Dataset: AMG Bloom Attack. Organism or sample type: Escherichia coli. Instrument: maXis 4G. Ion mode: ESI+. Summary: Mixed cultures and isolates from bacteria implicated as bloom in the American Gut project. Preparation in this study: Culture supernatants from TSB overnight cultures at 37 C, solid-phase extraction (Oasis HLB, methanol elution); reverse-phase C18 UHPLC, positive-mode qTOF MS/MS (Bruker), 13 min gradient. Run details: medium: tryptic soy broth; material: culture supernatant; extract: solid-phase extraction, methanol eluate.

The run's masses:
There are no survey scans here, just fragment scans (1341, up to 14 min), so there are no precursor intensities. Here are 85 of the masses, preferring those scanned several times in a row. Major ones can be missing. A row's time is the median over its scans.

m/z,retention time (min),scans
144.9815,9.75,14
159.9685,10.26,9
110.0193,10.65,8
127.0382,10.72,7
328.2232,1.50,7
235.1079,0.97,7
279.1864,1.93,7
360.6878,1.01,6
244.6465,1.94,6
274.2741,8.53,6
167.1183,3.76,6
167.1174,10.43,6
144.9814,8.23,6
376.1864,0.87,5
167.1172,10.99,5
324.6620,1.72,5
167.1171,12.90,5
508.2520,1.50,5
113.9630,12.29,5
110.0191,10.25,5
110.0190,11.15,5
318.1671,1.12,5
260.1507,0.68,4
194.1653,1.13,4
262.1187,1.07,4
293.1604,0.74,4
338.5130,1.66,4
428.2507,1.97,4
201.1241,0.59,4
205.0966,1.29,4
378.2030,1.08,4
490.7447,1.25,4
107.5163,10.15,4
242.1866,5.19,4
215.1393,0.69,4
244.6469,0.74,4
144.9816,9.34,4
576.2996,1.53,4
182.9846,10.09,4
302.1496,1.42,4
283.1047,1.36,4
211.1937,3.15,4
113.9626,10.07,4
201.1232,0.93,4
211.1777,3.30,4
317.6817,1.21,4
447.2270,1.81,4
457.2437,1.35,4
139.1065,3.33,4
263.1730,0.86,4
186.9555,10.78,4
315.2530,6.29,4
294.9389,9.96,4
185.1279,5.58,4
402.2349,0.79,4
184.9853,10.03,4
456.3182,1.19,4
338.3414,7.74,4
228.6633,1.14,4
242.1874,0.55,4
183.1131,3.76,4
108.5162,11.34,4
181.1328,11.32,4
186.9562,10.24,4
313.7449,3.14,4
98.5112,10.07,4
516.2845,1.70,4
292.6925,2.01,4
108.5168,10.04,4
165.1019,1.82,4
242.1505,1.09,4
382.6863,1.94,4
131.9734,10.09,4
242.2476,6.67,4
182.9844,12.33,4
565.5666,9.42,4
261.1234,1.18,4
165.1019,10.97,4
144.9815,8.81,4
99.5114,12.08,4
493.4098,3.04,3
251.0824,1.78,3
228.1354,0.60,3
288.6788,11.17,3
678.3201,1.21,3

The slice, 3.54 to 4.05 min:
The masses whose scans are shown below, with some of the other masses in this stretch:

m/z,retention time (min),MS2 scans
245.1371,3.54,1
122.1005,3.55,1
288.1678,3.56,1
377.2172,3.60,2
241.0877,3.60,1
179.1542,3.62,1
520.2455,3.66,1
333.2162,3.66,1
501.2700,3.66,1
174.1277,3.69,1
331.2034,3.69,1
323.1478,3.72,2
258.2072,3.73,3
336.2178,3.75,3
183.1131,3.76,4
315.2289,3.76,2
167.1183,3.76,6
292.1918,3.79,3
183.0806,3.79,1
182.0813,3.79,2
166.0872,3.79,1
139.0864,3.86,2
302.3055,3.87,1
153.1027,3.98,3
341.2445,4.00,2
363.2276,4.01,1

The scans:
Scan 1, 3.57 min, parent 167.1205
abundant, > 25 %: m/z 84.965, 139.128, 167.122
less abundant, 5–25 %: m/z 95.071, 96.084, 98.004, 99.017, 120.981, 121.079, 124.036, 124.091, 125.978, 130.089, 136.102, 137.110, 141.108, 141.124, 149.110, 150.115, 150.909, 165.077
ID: Mass differences fit H2O to 149.110, CH2O to 137.110, C2H6O to 121.079.

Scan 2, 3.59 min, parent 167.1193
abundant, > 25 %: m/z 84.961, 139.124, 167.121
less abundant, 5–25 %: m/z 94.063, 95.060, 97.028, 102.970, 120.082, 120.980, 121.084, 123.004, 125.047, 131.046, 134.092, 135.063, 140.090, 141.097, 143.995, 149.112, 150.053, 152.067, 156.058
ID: Mass differences fit CO to 139.124. Low-mass fragments fit 139.124 C8H15N2+.

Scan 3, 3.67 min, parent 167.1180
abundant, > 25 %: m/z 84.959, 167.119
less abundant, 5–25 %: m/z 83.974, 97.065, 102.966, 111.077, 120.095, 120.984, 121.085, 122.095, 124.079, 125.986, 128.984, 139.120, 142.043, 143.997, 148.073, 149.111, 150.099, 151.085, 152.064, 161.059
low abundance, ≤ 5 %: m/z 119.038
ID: Ion formula C9H15N2O+; adduct and structure open. This scan alone may not settle the call.

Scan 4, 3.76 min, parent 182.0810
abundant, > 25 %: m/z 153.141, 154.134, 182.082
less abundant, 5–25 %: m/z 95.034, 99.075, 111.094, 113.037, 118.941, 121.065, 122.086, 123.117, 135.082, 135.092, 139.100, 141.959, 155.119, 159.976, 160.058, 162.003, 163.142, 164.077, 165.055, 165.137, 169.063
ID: Ion formula C9H12NO3+; adduct and structure open. This scan alone may not settle the call. Some main peaks are unassigned, so the spectrum may be mixed.

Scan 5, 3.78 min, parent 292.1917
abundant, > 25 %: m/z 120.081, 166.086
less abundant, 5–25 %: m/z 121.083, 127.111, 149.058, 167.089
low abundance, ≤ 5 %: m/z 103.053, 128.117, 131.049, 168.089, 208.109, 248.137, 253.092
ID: C17H25NO3, [M+H]+: Phe-C8:0 or an isomer (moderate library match). CCCCCCCC(=O)NC(Cc1ccccc1)C(=O)O.
Peak formulas, by exact mass:
166.086: C9H12NO2+
149.058: C9H9O2+
131.049: C9H7O+
127.111: C8H15O+
120.081: C8H10N+
103.053: C8H7+

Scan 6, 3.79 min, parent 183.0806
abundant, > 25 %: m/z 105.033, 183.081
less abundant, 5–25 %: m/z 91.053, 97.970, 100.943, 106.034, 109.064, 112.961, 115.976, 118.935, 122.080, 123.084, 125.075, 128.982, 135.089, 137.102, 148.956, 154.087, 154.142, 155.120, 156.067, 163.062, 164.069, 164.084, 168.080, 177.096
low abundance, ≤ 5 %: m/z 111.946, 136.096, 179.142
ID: Tentatively Benzophenone, O=C(c1ccccc1)c1ccccc1 (C13H10O, [M+H]+). Confidence 0.58. Class: Benzene and substituted derivatives.
Peak formulas, by exact mass:
183.081: C13H11O+ precursor
105.033: C7H5O+
91.053: C7H7+
Ranked candidates for C13H10O [M+H]+:
Benzophenone, O=C(c1ccccc1)c1ccccc1 (0.58)
not listed (0.42)

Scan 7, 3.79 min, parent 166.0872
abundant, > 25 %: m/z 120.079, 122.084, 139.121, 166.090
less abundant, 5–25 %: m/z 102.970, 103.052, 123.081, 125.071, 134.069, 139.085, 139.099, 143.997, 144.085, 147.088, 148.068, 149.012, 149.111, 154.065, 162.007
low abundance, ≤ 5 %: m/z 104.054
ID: Ion formula C9H12NO2+; adduct and structure open. This scan alone may not settle the call.

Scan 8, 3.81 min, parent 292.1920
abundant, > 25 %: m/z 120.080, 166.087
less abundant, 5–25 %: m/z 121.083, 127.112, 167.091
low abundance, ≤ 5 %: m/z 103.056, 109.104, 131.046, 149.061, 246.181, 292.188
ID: Tentatively Phe-C8:0, CCCCCCCC(=O)NC(Cc1ccccc1)C(=O)O (C17H25NO3, [M+H]+). Confidence 0.70. Class: Carboxylic acids and derivatives.
Peak formulas, by exact mass:
292.188: C17H26NO3+ precursor
166.087: C9H12NO2+
149.061: C9H9O2+
127.112: C8H15O+
120.080: C8H10N+
Ranked candidates for C17H25NO3 [M+H]+:
Phe-C8:0, CCCCCCCC(=O)NC(Cc1ccccc1)C(=O)O (0.70)
not listed (0.30)

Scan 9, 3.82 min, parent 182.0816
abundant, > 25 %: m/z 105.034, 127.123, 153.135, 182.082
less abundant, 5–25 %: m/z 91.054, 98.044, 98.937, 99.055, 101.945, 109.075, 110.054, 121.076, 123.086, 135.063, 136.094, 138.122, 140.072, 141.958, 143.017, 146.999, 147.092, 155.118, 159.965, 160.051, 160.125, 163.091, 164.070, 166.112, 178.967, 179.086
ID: Best ion formula, uncertain: C9H12NO3+. May be an in-source fragment. Some main peaks are unassigned, so the spectrum may be mixed.

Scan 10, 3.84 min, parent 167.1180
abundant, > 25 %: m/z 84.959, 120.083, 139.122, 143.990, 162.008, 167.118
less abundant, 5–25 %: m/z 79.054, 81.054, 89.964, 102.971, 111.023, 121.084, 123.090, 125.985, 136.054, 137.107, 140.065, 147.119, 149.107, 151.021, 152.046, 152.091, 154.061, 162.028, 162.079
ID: Best ion formula, uncertain: C9H15N2O+. This scan alone may not settle the call. Some main peaks are unassigned, so the spectrum may be mixed.

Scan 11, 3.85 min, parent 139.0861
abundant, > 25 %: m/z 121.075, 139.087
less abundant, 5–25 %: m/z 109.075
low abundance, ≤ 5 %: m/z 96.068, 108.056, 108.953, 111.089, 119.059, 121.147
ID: Likely formula C7H10N2O ([M+H]+, ion C7H11N2O+). Confidence 0.91.
Peak formulas, by exact mass:
139.087: C7H11N2O+ precursor
121.075: C7H9N2+
109.075: C6H9N2+
Ranked candidates for C7H10N2O [M+H]+:
2-(3-methylpyrazin-2-yl)ethanol, Cc1nccnc1CCO (0.23)
2-(6-methylpyrazin-2-yl)ethanol, Cc1cncc(CCO)n1 (0.21)
2-(5-methylpyrazin-2-yl)ethanol, Cc1cnc(CCO)cn1 (0.05)
3-(2-methyl-1H-imidazol-5-yl)prop-2-en-1-ol, Cc1ncc(C=CCO)[nH]1 (0.03)
not listed (0.48)

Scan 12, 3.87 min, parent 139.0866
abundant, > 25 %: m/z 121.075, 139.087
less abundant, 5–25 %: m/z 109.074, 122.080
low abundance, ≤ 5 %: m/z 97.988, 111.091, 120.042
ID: Likely formula C7H10N2O ([M+H]+, ion C7H11N2O+). This scan alone may not settle the call. Confidence 0.80.
Peak formulas, by exact mass:
139.087: C7H11N2O+ precursor
121.075: C7H9N2+
111.091: C6H11N2+

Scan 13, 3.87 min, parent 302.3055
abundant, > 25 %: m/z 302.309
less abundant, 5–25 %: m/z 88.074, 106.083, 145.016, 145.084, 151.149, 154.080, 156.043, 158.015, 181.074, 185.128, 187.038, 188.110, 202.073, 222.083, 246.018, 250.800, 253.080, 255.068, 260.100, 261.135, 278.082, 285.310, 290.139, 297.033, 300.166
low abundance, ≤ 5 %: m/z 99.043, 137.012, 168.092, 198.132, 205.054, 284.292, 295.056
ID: Best ion formula, uncertain: C18H40NO2+.

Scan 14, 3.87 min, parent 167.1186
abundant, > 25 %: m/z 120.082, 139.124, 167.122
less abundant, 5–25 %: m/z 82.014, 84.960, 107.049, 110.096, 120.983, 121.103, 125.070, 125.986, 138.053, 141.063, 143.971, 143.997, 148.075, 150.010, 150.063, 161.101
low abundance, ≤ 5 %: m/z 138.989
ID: Mass differences fit CO to 139.124, C3H6 to 125.070. Low-mass fragments fit 139.124 C8H15N2+.

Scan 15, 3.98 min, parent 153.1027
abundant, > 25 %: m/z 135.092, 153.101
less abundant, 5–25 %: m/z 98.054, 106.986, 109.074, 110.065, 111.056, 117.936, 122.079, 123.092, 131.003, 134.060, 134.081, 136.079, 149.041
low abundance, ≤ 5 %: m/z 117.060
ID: Likely formula C8H12N2O ([M+H]+, ion C8H13N2O+).

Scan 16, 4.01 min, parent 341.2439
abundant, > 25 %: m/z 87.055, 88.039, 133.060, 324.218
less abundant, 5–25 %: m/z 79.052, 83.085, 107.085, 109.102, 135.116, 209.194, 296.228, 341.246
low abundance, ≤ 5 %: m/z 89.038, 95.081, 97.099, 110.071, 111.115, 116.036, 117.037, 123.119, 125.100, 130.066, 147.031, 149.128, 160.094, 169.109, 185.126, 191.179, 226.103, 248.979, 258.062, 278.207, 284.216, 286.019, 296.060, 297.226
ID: Likely formula C18H32N2O4 ([M+H]+, ion C18H33N2O4+). Confidence 0.89. Class: Carboxylic acids and derivatives.
Peak formulas, by exact mass:
341.246: C18H33N2O4+ precursor
324.218: C18H30NO4+
135.116: C10H15+
133.060: C4H9N2O3+
109.102: C8H13+
107.085: C8H11+
97.099: C7H13+
89.038: C7H5+
88.039: C3H6NO2+
87.055: C3H7N2O+
83.085: C6H11+

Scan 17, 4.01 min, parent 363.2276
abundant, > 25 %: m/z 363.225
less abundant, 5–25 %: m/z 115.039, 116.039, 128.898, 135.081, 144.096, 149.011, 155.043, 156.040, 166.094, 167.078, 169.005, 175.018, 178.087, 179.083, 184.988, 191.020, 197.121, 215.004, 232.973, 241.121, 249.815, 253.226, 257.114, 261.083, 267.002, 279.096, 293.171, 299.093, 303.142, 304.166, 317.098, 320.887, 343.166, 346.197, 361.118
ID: Elutes with scan 16, and together they fit one molecule, C18H32N2O4, as [M+H]+ there and [M+Na]+ here. The ion is then C18H32N2NaO4+.

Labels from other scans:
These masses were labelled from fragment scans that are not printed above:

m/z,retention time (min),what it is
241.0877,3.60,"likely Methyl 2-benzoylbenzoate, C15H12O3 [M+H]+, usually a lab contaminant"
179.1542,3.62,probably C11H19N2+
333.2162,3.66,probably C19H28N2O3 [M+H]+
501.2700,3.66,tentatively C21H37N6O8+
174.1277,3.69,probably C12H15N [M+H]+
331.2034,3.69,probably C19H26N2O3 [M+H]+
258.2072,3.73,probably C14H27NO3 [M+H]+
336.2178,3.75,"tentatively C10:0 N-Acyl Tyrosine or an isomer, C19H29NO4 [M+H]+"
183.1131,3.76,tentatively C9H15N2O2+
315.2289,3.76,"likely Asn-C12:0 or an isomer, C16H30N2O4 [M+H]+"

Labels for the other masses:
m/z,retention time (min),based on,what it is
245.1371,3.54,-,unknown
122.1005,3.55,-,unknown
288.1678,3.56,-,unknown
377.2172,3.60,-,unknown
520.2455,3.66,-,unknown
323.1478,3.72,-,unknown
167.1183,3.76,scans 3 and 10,probably C9H15N2O+
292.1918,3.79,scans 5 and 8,"tentatively Phe-C8:0 or an isomer, C17H25NO3 [M+H]+"
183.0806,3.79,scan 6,"tentatively Benzophenone, C13H10O [M+H]+, usually a lab contaminant"
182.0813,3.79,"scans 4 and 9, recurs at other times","probably C9H12NO3+ (the spectrum may be mixed) (perhaps background, or a peak's tail)"
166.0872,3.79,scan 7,probably C9H12NO2+
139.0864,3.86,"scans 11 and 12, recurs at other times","probably C7H10N2O [M+H]+ (perhaps background, or a peak's tail)"
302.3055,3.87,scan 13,tentatively C18H40NO2+
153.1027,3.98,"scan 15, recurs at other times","probably C8H12N2O [M+H]+ (perhaps background, or a peak's tail)"
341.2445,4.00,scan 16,probably C18H32N2O4 [M+H]+
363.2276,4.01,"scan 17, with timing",probably [M+Na]+ of the molecule that gives 341.2445 (C18H32N2O4)

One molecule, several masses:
- At 4.00 min, 2 masses probably come from one molecule, C18H32N2O4: 341.2445 [M+H]+ and 363.2276 [M+Na]+.